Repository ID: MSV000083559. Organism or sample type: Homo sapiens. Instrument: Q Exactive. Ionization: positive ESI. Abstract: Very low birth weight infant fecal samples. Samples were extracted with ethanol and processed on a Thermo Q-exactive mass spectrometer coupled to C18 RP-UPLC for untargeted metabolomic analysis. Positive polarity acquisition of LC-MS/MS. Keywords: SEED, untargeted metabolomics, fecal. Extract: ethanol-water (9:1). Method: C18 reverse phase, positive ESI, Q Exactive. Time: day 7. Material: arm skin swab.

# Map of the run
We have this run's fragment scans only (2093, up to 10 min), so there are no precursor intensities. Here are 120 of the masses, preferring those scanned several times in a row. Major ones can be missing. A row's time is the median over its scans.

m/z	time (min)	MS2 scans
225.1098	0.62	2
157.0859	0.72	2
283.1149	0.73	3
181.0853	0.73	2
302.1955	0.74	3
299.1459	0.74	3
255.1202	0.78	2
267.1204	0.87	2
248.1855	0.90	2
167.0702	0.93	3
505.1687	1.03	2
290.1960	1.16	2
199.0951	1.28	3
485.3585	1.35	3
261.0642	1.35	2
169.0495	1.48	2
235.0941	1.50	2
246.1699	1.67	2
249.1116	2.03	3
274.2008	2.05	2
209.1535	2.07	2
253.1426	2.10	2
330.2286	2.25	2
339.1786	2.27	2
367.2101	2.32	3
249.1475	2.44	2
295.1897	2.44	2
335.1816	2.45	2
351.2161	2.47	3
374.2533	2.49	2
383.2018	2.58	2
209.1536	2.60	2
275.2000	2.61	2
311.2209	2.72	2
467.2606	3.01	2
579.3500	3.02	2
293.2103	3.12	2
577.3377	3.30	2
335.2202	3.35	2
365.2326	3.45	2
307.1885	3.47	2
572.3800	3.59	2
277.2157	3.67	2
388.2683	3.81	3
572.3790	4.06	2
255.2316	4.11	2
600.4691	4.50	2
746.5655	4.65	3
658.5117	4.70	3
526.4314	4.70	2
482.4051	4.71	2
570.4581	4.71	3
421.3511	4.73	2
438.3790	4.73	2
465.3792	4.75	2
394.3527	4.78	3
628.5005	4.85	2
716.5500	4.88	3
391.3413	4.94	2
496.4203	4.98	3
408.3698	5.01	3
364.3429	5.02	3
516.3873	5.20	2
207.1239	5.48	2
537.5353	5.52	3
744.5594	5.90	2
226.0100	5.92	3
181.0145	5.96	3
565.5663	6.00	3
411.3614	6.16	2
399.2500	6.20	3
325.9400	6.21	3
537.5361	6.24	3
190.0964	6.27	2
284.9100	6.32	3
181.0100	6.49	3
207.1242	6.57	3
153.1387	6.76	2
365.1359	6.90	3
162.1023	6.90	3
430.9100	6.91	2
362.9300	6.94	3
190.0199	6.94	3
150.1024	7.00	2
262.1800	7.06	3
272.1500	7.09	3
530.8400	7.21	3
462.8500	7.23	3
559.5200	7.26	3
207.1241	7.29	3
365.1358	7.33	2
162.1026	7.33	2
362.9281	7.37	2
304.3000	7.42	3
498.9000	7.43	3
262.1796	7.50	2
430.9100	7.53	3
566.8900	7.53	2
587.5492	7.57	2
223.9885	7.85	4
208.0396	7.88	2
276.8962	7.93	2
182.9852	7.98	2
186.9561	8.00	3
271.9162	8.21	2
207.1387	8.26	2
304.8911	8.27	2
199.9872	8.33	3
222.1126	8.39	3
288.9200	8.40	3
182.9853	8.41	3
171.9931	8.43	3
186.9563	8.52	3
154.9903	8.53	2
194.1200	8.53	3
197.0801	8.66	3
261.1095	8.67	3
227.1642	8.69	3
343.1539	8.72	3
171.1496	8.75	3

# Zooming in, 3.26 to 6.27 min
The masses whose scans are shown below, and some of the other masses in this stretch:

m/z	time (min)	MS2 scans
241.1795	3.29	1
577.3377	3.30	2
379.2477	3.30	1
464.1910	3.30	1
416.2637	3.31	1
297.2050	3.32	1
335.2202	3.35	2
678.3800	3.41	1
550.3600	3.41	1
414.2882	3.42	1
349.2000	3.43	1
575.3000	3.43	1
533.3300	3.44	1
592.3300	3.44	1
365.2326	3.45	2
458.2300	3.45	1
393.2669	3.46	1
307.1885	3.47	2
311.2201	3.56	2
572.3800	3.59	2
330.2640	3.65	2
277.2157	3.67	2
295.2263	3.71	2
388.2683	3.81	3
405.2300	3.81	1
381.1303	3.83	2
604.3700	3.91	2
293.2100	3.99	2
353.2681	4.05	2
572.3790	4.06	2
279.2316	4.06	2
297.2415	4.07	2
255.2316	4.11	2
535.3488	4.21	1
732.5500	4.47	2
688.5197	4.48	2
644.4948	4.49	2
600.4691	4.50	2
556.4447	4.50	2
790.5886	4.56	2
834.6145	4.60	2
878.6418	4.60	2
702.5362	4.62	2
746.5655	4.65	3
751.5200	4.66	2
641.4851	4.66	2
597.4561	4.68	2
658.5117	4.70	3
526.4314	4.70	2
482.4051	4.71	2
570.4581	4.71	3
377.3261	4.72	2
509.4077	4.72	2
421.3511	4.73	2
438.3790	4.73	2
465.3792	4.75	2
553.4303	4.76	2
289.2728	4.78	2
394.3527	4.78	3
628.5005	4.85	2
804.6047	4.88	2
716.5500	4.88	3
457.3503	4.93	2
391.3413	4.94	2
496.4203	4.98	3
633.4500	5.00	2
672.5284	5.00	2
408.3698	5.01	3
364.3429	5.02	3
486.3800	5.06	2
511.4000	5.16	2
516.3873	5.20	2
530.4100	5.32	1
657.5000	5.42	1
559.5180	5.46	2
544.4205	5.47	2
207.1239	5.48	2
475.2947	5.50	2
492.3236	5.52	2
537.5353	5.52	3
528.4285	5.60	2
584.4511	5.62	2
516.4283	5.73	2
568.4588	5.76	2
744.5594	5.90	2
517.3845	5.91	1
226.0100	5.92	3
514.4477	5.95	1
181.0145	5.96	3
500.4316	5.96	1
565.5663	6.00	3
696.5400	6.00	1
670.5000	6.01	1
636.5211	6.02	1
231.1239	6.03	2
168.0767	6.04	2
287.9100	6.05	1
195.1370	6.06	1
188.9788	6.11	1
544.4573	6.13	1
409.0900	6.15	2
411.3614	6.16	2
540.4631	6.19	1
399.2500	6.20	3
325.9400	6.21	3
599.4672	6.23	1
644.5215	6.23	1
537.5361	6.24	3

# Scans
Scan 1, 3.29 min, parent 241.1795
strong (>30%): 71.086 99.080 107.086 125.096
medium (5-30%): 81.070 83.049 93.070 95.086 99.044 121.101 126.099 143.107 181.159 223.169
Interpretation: Likely formula C14H24O3 ([M+H]+, ion C14H25O3+).
Annotated peaks: m/z 71.086 C5H11+ (C9H14O3 lost) | m/z 81.070 C6H9+ (C8H16O3 lost) | m/z 83.049 C5H7O+ (C9H18O2 lost) | m/z 93.070 C7H9+ (C7H16O3 lost) | m/z 95.086 C7H11+ (C7H14O3 lost) | m/z 99.044 C5H7O2+ (C9H18O lost) | m/z 99.080 C6H11O+ (C8H14O2 lost) | m/z 107.086 C8H11+ (C6H14O3 lost) | m/z 143.107 C8H15O2+ (C6H10O lost) | m/z 181.159 C12H21O+ (C2H4O2 lost) | m/z 223.169 C14H23O2+ (H2O lost)

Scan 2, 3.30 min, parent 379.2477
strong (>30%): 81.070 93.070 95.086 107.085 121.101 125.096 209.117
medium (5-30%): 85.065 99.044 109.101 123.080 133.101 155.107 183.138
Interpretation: Composition C22H35O5+; not identified further.
Annotated peaks: m/z 81.070 C6H9+ | m/z 85.065 C5H9O+ | m/z 93.070 C7H9+ | m/z 95.086 C7H11+ | m/z 99.044 C5H7O2+ | m/z 107.085 C8H11+ | m/z 109.101 C8H13+ | m/z 133.101 C10H13+ | m/z 155.107 C9H15O2+ | m/z 183.138 C11H19O2+ (C11H16O3 lost) | m/z 209.117 C12H17O3+ (C10H18O2 lost)

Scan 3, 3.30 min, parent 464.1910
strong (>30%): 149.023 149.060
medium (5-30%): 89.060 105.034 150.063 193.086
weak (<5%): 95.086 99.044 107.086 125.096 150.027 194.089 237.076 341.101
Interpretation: Likely formula C23H26O9 ([M+NH4]+, ion C23H30NO9+). Class: Benzene and substituted derivatives.
Structure candidates for C23H26O9 [M+NH4]+, most likely first: O=C(OCCOCCOC(=O)c1ccccc1C(=O)OCCOCCO)c1ccccc1 (in silico) 23% | none of these 77%
Annotated peaks: m/z 89.060 C4H9O2+ | m/z 105.034 C7H5O+ | m/z 149.023 C8H5O3+ | m/z 149.060 C9H9O2+ | m/z 193.086 C11H13O3+

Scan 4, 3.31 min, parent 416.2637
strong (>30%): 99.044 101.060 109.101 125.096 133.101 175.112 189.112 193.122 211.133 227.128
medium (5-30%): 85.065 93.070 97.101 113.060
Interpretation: Likely formula C21H34O7 ([M+NH4]+, ion C21H38NO7+).
Annotated peaks: m/z 85.065 C5H9O+ | m/z 93.070 C7H9+ | m/z 97.101 C7H13+ | m/z 99.044 C5H7O2+ | m/z 101.060 C5H9O2+ | m/z 109.101 C8H13+ | m/z 113.060 C6H9O2+ | m/z 133.101 C10H13+ | m/z 175.112 C12H15O+ | m/z 189.112 C9H17O4+ | m/z 193.122 C12H17O2+ | m/z 211.133 C12H19O3+ | m/z 227.128 C12H19O4+ (C9H19NO3 lost)

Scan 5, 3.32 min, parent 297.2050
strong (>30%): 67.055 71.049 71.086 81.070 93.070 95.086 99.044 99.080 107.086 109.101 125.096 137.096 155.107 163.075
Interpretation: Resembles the [M+H]+ spectrum of FA 18:3;O (m/z 295.2268); the precursor differs by +O -CH2. Formula C17H28O4, [M+H]+. The link is tentative.
Annotated peaks: m/z 67.055 C5H7+ | m/z 71.049 C4H7O+ | m/z 71.086 C5H11+ | m/z 81.070 C6H9+ | m/z 93.070 C7H9+ | m/z 95.086 C7H11+ | m/z 99.044 C5H7O2+ (C12H22O2 lost) | m/z 99.080 C6H11O+ (C11H18O3 lost) | m/z 107.086 C8H11+ (C9H18O4 lost) | m/z 109.101 C8H13+ (C9H16O4 lost) | m/z 137.096 C9H13O+ (C8H16O3 lost) | m/z 155.107 C9H15O2+ (C8H14O2 lost)

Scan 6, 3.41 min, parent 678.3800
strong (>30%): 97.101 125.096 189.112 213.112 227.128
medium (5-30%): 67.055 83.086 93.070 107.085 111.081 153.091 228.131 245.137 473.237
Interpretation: Low-mass fragments fit 107.085 C8H11+, 97.101 C7H13+, 93.070 C7H9+, 83.086 C6H11+, 67.055 C5H7+. Ranked ion formulas (unconfirmed): C43H52NO6+, score 0.15.

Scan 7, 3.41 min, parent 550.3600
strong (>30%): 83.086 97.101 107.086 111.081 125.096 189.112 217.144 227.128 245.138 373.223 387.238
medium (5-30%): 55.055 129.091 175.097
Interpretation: Best ion formula, uncertain: C27H52NO10+. Another ion of the same compound would help confirm this.
Annotated peaks: m/z 55.055 C4H7+ | m/z 83.086 C6H11+ | m/z 97.101 C7H13+ | m/z 107.086 C8H11+ | m/z 111.081 C7H11O+ | m/z 129.091 C7H13O2+ | m/z 175.097 C8H15O4+ | m/z 189.112 C9H17O4+ | m/z 217.144 C11H21O4+ | m/z 227.128 C12H19O4+ | m/z 245.138 C12H21O5+ | m/z 373.223 C19H33O7+ (C8H19NO3 lost) | m/z 387.238 C20H35O7+ (C7H17NO3 lost)

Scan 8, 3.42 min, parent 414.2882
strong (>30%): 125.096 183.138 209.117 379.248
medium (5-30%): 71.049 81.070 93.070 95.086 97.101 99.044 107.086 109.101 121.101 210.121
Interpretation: Low-mass fragments fit 109.101 C8H13+, 107.086 C8H11+, 97.101 C7H13+, 95.086 C7H11+, 93.070 C7H9+, 81.070 C6H9+, 71.049 C4H7O+.

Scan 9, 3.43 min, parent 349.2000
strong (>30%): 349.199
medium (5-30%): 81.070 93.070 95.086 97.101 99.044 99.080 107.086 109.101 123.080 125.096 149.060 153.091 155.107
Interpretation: Best ion formula, uncertain: C20H29O5+. This scan alone may not settle the call.
Annotated peaks: m/z 81.070 C6H9+ | m/z 93.070 C7H9+ | m/z 95.086 C7H11+ | m/z 97.101 C7H13+ | m/z 99.044 C5H7O2+ | m/z 99.080 C6H11O+ | m/z 107.086 C8H11+ | m/z 109.101 C8H13+ | m/z 149.060 C9H9O2+ | m/z 153.091 C9H13O2+ (C11H16O3 lost) | m/z 155.107 C9H15O2+ (C11H14O3 lost) | m/z 349.199 C20H29O5+ precursor

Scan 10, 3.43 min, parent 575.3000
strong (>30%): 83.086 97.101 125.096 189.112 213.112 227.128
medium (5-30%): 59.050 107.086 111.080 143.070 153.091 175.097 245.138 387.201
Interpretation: Low-mass fragments fit 107.086 C8H11+, 97.101 C7H13+, 83.086 C6H11+, 59.050 C3H7O+.

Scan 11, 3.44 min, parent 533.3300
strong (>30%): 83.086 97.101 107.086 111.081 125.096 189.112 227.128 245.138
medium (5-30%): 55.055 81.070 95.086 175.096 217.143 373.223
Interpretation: Best ion formula, uncertain: C27H49O10+.
Annotated peaks: m/z 55.055 C4H7+ | m/z 81.070 C6H9+ | m/z 83.086 C6H11+ | m/z 95.086 C7H11+ | m/z 97.101 C7H13+ | m/z 107.086 C8H11+ | m/z 111.081 C7H11O+ | m/z 175.096 C8H15O4+ | m/z 189.112 C9H17O4+ | m/z 217.143 C11H21O4+ | m/z 227.128 C12H19O4+ | m/z 245.138 C12H21O5+ | m/z 373.223 C19H33O7+ (C8H16O3 lost)

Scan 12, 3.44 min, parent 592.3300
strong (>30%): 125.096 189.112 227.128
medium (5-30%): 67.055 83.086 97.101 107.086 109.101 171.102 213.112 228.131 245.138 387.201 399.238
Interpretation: Best ion formula, uncertain: C28H50NO12+.
Annotated peaks: m/z 67.055 C5H7+ | m/z 83.086 C6H11+ | m/z 97.101 C7H13+ | m/z 107.086 C8H11+ | m/z 109.101 C8H13+ | m/z 171.102 C9H15O3+ | m/z 189.112 C9H17O4+ | m/z 213.112 C11H17O4+ | m/z 227.128 C12H19O4+ | m/z 245.138 C12H21O5+ | m/z 387.201 C19H31O8+ | m/z 399.238 C21H35O7+ (C7H15NO5 lost)

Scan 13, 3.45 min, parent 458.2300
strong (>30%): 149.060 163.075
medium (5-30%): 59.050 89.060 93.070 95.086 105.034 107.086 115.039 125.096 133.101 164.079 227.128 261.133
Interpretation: Low-mass fragments fit 133.101 C10H13+, 115.039 C5H7O3+, 107.086 C8H11+, 95.086 C7H11+, 93.070 C7H9+, 89.060 C4H9O2+, 59.050 C3H7O+.

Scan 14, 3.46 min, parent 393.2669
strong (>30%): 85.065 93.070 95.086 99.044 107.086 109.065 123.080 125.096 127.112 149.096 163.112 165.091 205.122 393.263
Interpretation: Ranked ion formulas (unconfirmed): C20H41O5S+, score 0.64. Top candidate: [M+H]+ of C20H40O5S. If C20H41O5S+: peaks explained: 205.122 C13H17O2+, 165.091 C10H13O2+, 163.112 C11H15O+, 149.096 C10H13O+, 127.112 C8H15O+, 109.065 C7H9O+, 107.086 C8H11+, 99.044 C5H7O2+, 95.086 C7H11+, 93.070 C7H9+, 85.065 C5H9O+.

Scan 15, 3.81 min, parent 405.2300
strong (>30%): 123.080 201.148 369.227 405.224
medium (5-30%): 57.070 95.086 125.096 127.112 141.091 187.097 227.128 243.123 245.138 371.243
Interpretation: Neutral losses: H2S to 371.243. Low-mass fragments fit 95.086 C7H11+, 57.070 C4H9+. Ranked ion formulas (unconfirmed): C20H37O6S+, score 0.09.

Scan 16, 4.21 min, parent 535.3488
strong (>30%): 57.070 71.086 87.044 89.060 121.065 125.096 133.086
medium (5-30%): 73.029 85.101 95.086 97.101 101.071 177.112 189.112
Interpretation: Low-mass fragments fit 101.071 C4H9N2O+, 97.101 C7H13+, 95.086 C7H11+, 89.060 C4H9O2+, 87.044 C4H7O2+, 85.101 C6H13+, 73.029 C3H5O2+, 71.086 C5H11+, 57.070 C4H9+. Ranked ion formulas (unconfirmed): C27H51O10+, score 0.45.

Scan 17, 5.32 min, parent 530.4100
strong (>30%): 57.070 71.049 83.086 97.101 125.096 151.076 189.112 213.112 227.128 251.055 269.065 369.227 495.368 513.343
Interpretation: Low-mass fragments fit 97.101 C7H13+, 83.086 C6H11+, 71.049 C4H7O+, 57.070 C4H9+.

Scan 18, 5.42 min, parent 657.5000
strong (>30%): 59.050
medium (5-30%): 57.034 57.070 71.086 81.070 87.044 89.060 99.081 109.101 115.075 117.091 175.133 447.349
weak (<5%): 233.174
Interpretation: Low-mass fragments fit 109.101 C8H13+, 99.081 C6H11O+, 89.060 C4H9O2+, 87.044 C4H7O2+, 81.070 C6H9+, 71.086 C5H11+, 59.050 C3H7O+, 57.070 C4H9+, 57.034 C3H5O+. Ranked ion formulas (unconfirmed): C41H70O4P+, score 0.16.

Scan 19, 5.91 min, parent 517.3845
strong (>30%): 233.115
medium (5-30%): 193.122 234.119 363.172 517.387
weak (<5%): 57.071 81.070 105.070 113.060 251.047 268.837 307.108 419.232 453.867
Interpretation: Likely formula C30H54O5 ([M+Na]+, ion C30H54NaO5+). Another ion of the same compound would help confirm this.
Annotated peaks: m/z 193.122 C12H17O2+ | m/z 233.115 C12H18NaO3+ | m/z 517.387 C30H54NaO5+ precursor

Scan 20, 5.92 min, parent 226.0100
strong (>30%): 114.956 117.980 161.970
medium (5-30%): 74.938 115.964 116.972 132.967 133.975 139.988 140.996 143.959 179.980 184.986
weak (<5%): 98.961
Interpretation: Reads as inorganic or metal-containing ion.

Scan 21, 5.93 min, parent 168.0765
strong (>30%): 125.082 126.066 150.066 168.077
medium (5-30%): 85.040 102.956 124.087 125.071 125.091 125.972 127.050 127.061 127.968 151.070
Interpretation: Likely formula C7H9N3O2 ([M+H]+, ion C7H10N3O2+).
Annotated peaks: m/z 85.040 C3H5N2O+ (C4H5NO lost) | m/z 124.087 C6H10N3+ (CO2 lost) | m/z 125.071 C6H9N2O+ (HNCO lost) | m/z 126.066 C5H8N3O+ (C2H2O lost) | m/z 127.050 C5H7N2O2+ (C2H3N lost) | m/z 150.066 C7H8N3O+ (H2O lost) | m/z 168.077 C7H10N3O2+ precursor

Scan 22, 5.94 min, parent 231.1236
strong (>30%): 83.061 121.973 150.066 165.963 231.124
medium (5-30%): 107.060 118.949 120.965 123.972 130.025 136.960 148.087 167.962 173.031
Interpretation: Composition C12H15N4O+; not identified further. This scan alone may not settle the call.

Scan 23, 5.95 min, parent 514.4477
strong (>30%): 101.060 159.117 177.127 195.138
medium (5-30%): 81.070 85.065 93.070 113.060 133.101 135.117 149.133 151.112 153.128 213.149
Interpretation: Ranked ion formulas (unconfirmed): C30H60NO5+, score 0.82. If C30H60NO5+: assigned product ions: 213.149 C12H21O3+, 195.138 C12H19O2+, 177.127 C12H17O+, 159.117 C12H15+, 153.128 C10H17O+, 151.112 C10H15O+, 149.133 C11H17+, 135.117 C10H15+, 133.101 C10H13+, 113.060 C6H9O2+, 101.060 C5H9O2+, 93.070 C7H9+, 85.065 C5H9O+, 81.070 C6H9+.

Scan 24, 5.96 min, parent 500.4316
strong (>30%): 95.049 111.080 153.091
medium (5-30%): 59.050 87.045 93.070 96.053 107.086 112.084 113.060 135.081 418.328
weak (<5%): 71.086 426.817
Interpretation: Ranked ion formulas (unconfirmed): C29H58NO5+, score 0.90. If C29H58NO5+: fragment formulas: 153.091 C9H13O2+, 135.081 C9H11O+, 113.060 C6H9O2+, 111.080 C7H11O+, 107.086 C8H11+, 95.049 C6H7O+, 93.070 C7H9+, 87.045 C4H7O2+, 71.086 C5H11+, 59.050 C3H7O+.

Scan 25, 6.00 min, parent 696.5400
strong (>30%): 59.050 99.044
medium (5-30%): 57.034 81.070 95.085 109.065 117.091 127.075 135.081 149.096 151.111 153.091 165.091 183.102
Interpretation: Best ion formula, uncertain: C40H74NO8+. Class: Sphingolipids. This scan alone may not settle the call.
Annotated peaks: m/z 57.034 C3H5O+ | m/z 59.050 C3H7O+ | m/z 81.070 C6H9+ | m/z 95.085 C7H11+ | m/z 99.044 C5H7O2+ | m/z 109.065 C7H9O+ | m/z 117.091 C6H13O2+ | m/z 127.075 C7H11O2+ | m/z 135.081 C9H11O+ | m/z 149.096 C10H13O+ | m/z 151.111 C10H15O+ | m/z 153.091 C9H13O2+ | m/z 165.091 C10H13O2+ | m/z 183.102 C10H15O3+

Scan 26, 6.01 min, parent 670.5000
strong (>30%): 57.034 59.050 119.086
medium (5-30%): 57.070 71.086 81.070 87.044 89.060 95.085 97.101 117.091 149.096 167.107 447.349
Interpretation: Best ion formula, uncertain: C39H69NNaO6+. Another ion of the same compound would help confirm this.
Annotated peaks: m/z 57.034 C3H5O+ | m/z 57.070 C4H9+ | m/z 59.050 C3H7O+ | m/z 71.086 C5H11+ | m/z 81.070 C6H9+ | m/z 87.044 C4H7O2+ | m/z 95.085 C7H11+ | m/z 97.101 C7H13+ | m/z 117.091 C6H13O2+ | m/z 119.086 C9H11+ | m/z 149.096 C10H13O+ | m/z 167.107 C10H15O2+ | m/z 447.349 C28H47O4+

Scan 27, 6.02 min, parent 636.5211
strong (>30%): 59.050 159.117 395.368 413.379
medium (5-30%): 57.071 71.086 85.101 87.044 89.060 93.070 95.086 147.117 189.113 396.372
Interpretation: Best ion formula, uncertain: C38H70NO6+.
Annotated peaks: m/z 57.071 C4H9+ | m/z 59.050 C3H7O+ | m/z 71.086 C5H11+ | m/z 85.101 C6H13+ | m/z 87.044 C4H7O2+ | m/z 93.070 C7H9+ | m/z 95.086 C7H11+ | m/z 147.117 C11H15+ | m/z 159.117 C12H15+ | m/z 189.113 C9H17O4+ | m/z 413.379 C29H49O+

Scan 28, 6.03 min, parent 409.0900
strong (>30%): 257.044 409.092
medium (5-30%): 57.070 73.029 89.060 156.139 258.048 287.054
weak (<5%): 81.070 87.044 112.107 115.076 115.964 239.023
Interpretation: Low-mass fragments fit 156.139 C9H18NO+, 89.060 C4H9O2+, 73.029 C3H5O2+, 57.070 C4H9+.

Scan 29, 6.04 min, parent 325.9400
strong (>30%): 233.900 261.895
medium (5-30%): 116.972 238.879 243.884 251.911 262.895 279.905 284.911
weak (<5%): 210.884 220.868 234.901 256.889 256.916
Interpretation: Reads as inorganic or metal-containing ion.

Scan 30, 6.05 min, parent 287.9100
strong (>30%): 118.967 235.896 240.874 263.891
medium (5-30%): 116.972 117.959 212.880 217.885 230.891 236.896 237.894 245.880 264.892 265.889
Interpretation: Reads as inorganic or metal-containing ion.

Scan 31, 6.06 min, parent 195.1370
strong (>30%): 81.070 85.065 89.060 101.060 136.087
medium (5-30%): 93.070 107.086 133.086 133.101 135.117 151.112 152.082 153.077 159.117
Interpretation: Likely formula C12H18O2 ([M+H]+, ion C12H19O2+).
Annotated peaks: m/z 81.070 C6H9+ (C6H10O2 lost) | m/z 85.065 C5H9O+ (C7H10O lost) | m/z 93.070 C7H9+ (C5H10O2 lost) | m/z 101.060 C5H9O2+ (C7H10 lost) | m/z 107.086 C8H11+ (C4H8O2 lost) | m/z 133.101 C10H13+ (C2H6O2 lost) | m/z 135.117 C10H15+ (C2H4O2 lost) | m/z 151.112 C10H15O+ (C2H4O lost) | m/z 152.082 C9H12O2+• | m/z 159.117 C12H15+ (2 H2O lost)

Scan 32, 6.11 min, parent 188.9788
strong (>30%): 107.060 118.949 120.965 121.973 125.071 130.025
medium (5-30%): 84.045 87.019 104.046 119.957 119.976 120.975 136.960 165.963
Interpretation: No annotation.

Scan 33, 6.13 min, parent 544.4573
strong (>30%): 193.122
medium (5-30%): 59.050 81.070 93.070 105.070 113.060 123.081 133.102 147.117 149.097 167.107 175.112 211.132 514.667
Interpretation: Likely formula C31H58O6 ([M+NH4]+, ion C31H62NO6+).
Annotated peaks: m/z 59.050 C3H7O+ | m/z 81.070 C6H9+ | m/z 93.070 C7H9+ | m/z 105.070 C8H9+ | m/z 113.060 C6H9O2+ | m/z 133.102 C10H13+ | m/z 147.117 C11H15+ | m/z 149.097 C10H13O+ | m/z 167.107 C10H15O2+ | m/z 175.112 C12H15O+ | m/z 193.122 C12H17O2+ | m/z 211.132 C12H19O3+

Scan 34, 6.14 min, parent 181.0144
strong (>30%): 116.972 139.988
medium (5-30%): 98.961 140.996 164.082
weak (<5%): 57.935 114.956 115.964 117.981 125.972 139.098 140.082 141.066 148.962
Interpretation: Reads as inorganic or metal-containing ion.

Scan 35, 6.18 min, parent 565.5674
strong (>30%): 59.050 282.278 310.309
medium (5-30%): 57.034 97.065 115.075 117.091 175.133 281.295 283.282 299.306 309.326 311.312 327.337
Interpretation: Likely N-[2-(hexadecanoylamino)ethyl]octadecanamide, CCCCCCCCCCCCCCCCCC(=O)NCCNC(=O)CCCCCCCCCCCCCCC or a close isomer (C36H72N2O2, [M+H]+). Class: Fatty Acyls.
Annotated peaks: m/z 57.034 C3H5O+ | m/z 59.050 C3H7O+ | m/z 97.065 C6H9O+ | m/z 115.075 C6H11O2+ | m/z 117.091 C6H13O2+ | m/z 281.295 C18H37N2+ | m/z 282.278 C18H36NO+ | m/z 299.306 C18H39N2O+ | m/z 309.326 C20H41N2+ | m/z 310.309 C20H40NO+ | m/z 327.337 C20H43N2O+

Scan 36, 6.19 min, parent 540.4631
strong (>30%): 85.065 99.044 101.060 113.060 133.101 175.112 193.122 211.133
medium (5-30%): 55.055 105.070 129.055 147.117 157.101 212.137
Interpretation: Best ion formula, uncertain: C32H62NO5+.
Annotated peaks: m/z 55.055 C4H7+ | m/z 85.065 C5H9O+ | m/z 99.044 C5H7O2+ | m/z 101.060 C5H9O2+ | m/z 105.070 C8H9+ | m/z 113.060 C6H9O2+ | m/z 129.055 C6H9O3+ | m/z 133.101 C10H13+ | m/z 147.117 C11H15+ | m/z 157.101 C12H13+ | m/z 175.112 C12H15O+ | m/z 193.122 C12H17O2+ | m/z 211.133 C12H19O3+

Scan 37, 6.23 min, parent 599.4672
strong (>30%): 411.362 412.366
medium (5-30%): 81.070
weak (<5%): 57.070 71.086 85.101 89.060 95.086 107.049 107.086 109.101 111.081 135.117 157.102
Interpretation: Likely formula C38H62O5 ([M+H]+, ion C38H63O5+). Class: Steroids and steroid derivatives.
Structure candidates for C38H62O5 [M+H]+, most likely first: CCC(CCC(C)C1CCC2C3C(=O)C=C4CC(OC(=O)CCCCCCCC(=O)O)CCC4(C)C3CCC12C)C(C)C (in silico) 13% | CCCCCCCCCCCCC=CC12C(=O)OC3(C)OC4(C)OC(=O)C(=CC1CCCCCCCCCCCC)C4C32 6% | none of these 81%
Annotated peaks: m/z 81.070 C6H9+ | m/z 95.086 C7H11+ | m/z 411.362 C29H47O+ (C9H16O4 lost)

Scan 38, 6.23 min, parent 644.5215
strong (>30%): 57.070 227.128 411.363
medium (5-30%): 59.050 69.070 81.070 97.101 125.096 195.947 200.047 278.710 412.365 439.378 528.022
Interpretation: Low-mass fragments fit 97.101 C7H13+, 81.070 C6H9+, 69.070 C5H9+, 59.050 C3H7O+, 57.070 C4H9+. Ranked ion formulas (unconfirmed): C40H70NO5+, score 0.13.

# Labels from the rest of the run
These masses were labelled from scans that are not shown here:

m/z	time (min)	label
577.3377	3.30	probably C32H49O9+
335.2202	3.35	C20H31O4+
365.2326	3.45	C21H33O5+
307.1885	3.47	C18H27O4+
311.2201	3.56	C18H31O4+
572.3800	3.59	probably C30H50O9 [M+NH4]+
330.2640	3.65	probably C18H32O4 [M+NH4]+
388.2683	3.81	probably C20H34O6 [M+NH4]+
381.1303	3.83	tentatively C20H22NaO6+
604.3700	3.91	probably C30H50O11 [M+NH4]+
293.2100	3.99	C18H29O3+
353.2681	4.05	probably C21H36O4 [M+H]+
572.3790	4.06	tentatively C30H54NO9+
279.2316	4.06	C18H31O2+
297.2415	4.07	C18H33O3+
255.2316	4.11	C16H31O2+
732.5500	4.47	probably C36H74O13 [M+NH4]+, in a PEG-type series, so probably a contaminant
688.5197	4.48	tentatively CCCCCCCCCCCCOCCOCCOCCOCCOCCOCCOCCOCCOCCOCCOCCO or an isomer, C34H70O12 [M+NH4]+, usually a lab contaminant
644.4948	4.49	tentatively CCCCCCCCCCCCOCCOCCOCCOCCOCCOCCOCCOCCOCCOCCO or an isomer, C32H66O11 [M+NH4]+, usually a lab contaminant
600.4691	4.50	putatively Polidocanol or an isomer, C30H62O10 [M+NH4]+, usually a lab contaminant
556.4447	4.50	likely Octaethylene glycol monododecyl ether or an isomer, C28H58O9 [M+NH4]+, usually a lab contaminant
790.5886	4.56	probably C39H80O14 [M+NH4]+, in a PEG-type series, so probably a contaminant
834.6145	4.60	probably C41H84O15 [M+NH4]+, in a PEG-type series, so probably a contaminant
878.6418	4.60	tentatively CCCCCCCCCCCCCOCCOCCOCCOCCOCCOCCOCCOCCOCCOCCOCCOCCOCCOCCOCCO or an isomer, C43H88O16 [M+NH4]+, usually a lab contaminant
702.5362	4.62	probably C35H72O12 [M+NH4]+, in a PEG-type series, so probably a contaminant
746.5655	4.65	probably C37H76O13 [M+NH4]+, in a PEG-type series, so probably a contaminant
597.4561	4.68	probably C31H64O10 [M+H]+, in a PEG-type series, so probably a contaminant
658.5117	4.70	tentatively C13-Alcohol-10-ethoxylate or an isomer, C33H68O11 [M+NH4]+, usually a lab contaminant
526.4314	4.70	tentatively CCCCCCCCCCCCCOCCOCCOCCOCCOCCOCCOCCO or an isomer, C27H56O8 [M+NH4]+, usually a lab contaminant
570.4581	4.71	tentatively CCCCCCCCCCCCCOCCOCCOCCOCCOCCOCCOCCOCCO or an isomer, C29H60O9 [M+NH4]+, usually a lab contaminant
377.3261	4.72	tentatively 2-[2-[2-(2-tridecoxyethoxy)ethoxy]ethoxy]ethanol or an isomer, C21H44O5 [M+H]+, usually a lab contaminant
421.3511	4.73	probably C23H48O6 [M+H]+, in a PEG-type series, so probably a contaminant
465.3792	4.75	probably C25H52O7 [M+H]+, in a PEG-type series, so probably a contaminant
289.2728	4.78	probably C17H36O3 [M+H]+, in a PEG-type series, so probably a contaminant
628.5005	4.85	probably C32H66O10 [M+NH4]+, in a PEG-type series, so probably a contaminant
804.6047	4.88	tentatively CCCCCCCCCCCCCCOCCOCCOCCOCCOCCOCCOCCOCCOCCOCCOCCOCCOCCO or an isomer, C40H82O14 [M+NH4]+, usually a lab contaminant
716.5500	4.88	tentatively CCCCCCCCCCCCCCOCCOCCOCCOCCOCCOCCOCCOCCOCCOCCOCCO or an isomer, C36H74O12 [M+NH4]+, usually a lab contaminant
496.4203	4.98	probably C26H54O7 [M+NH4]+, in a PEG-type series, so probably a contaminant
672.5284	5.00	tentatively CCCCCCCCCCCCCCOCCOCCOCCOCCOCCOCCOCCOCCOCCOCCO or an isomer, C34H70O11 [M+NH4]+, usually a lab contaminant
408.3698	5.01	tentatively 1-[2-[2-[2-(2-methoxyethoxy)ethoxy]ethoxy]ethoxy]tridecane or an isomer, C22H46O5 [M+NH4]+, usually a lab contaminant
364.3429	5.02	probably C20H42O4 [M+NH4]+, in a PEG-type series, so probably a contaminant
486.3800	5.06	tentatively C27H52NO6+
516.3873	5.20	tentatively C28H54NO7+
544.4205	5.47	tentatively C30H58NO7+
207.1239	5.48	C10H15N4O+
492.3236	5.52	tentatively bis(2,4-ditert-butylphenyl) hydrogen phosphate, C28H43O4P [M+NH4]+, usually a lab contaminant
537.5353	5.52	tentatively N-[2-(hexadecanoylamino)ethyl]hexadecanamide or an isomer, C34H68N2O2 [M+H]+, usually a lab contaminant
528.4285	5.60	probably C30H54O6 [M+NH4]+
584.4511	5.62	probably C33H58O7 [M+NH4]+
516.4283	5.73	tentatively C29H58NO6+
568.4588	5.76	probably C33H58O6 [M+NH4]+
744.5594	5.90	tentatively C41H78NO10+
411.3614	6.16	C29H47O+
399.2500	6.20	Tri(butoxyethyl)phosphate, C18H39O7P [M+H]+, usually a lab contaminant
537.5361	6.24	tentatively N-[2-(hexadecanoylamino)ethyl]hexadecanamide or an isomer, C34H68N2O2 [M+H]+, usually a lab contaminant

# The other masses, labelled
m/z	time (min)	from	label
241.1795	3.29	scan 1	probably C14H24O3 [M+H]+
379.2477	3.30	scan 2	C22H35O5+
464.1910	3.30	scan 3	probably C23H26O9 [M+NH4]+
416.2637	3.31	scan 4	probably C21H34O7 [M+NH4]+
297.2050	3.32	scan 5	probably C17H28O4 [M+H]+
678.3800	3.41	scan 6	unlabelled
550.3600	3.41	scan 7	tentatively C27H52NO10+
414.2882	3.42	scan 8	unlabelled
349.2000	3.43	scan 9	tentatively C20H29O5+
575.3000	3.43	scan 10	unlabelled
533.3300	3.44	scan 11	tentatively C27H49O10+
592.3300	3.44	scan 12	tentatively C28H50NO12+
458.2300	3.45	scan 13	unlabelled
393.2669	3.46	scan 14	unlabelled
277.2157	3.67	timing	probably [M+H-2H2O]+ of the molecule that gives 330.2640 (C18H32O4)
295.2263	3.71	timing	probably [M+H-H2O]+ of the molecule that gives 330.2640 (C18H32O4)
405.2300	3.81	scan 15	unlabelled
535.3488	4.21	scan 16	unlabelled
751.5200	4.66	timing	probably [M+Na]+ of the molecule that gives 746.5655 (C37H76O13), in a PEG-type series, so probably a contaminant
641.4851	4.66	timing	probably [M+H]+ of the molecule that gives 658.5117 (tentatively C13-Alcohol-10-ethoxylate or an isomer), usually a lab contaminant
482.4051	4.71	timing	probably [M+NH4]+ of the molecule that gives 465.3792 (C25H52O7), in a PEG-type series, so probably a contaminant
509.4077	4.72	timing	probably [M+H]+ of the molecule that gives 526.4314 (tentatively CCCCCCCCCCCCCOCCOCCOCCOCCOCCOCCOCCO or an isomer), usually a lab contaminant
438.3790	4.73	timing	probably [M+NH4]+ of the molecule that gives 421.3511 (C23H48O6), in a PEG-type series, so probably a contaminant
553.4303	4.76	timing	probably [M+H]+ of the molecule that gives 570.4581 (tentatively CCCCCCCCCCCCCOCCOCCOCCOCCOCCOCCOCCOCCO or an isomer), usually a lab contaminant
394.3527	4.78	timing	probably [M+NH4]+ of the molecule that gives 377.3261 (C21H44O5), usually a lab contaminant
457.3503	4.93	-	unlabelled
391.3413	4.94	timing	probably [M+H]+ of the molecule that gives 408.3698 (C22H46O5), usually a lab contaminant
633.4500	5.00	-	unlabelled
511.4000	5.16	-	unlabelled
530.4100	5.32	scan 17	unlabelled
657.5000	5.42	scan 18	unlabelled
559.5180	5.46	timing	probably [M+Na]+ of the molecule that gives 537.5353 (tentatively N-[2-(hexadecanoylamino)ethyl]hexadecanamide or an isomer), usually a lab contaminant
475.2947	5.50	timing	probably [M+H]+ of the molecule that gives 492.3236 (C28H43O4P), usually a lab contaminant
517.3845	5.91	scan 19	probably C30H54O5 [M+Na]+
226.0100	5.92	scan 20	probably an inorganic or metal-containing ion
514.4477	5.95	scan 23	unlabelled
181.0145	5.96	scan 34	probably an inorganic or metal-containing ion
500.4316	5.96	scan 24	unlabelled
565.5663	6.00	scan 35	likely N-[2-(hexadecanoylamino)ethyl]octadecanamide or an isomer, C36H72N2O2 [M+H]+, usually a lab contaminant
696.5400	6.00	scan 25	tentatively C40H74NO8+
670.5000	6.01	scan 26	tentatively C39H69NNaO6+
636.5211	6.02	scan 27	tentatively C38H70NO6+
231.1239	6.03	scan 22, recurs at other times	probably C12H15N4O+ (perhaps background, or a peak's tail)
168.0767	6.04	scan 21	probably C7H9N3O2 [M+H]+
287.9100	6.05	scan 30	probably an inorganic or metal-containing ion
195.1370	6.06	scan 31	probably C12H18O2 [M+H]+
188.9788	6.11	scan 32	unlabelled
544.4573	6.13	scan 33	probably C31H58O6 [M+NH4]+
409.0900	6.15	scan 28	unlabelled
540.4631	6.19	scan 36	tentatively C32H62NO5+
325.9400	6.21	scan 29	probably an inorganic or metal-containing ion
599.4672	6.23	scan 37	probably C38H62O5 [M+H]+
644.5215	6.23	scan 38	unlabelled

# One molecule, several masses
- At 3.65 min, 3 masses probably come from one molecule, C18H32O4: 330.2640 [M+NH4]+, 295.2263 [M+H-H2O]+ and 277.2157 [M+H-2H2O]+.
- At 4.65 min, 2 masses probably come from one molecule, C37H76O13, in a PEG-type series, so probably a contaminant: 746.5655 [M+NH4]+ and 751.5200 [M+Na]+.
- At 4.70 min, 2 masses probably come from one molecule, tentatively C13-Alcohol-10-ethoxylate or an isomer (C33H68O11), usually a lab contaminant: 658.5117 [M+NH4]+ and 641.4851 [M+H]+.
- At 4.70 min, 2 masses probably come from one molecule, tentatively CCCCCCCCCCCCCOCCOCCOCCOCCOCCOCCOCCO or an isomer (C27H56O8), usually a lab contaminant: 526.4314 [M+NH4]+ and 509.4077 [M+H]+.
- At 4.71 min, 2 masses probably come from one molecule, tentatively CCCCCCCCCCCCCOCCOCCOCCOCCOCCOCCOCCOCCO or an isomer (C29H60O9), usually a lab contaminant: 570.4581 [M+NH4]+ and 553.4303 [M+H]+.
- At 4.72 min, 2 masses probably come from one molecule, tentatively 2-[2-[2-(2-tridecoxyethoxy)ethoxy]ethoxy]ethanol or an isomer (C21H44O5), usually a lab contaminant: 377.3261 [M+H]+ and 394.3527 [M+NH4]+.
- At 4.73 min, 2 masses probably come from one molecule, C23H48O6, in a PEG-type series, so probably a contaminant: 421.3511 [M+H]+ and 438.3790 [M+NH4]+.
- At 4.75 min, 2 masses probably come from one molecule, C25H52O7, in a PEG-type series, so probably a contaminant: 465.3792 [M+H]+ and 482.4051 [M+NH4]+.
- At 5.01 min, 2 masses probably come from one molecule, tentatively 1-[2-[2-[2-(2-methoxyethoxy)ethoxy]ethoxy]ethoxy]tridecane or an isomer (C22H46O5), usually a lab contaminant: 408.3698 [M+NH4]+ and 391.3413 [M+H]+.
- At 5.52 min, 2 masses probably come from one molecule, tentatively bis(2,4-ditert-butylphenyl) hydrogen phosphate (C28H43O4P), usually a lab contaminant: 492.3236 [M+NH4]+ and 475.2947 [M+H]+.
- At 5.52 min, 2 masses probably come from one molecule, tentatively N-[2-(hexadecanoylamino)ethyl]hexadecanamide or an isomer (C34H68N2O2), usually a lab contaminant: 537.5353 [M+H]+ and 559.5180 [M+Na]+.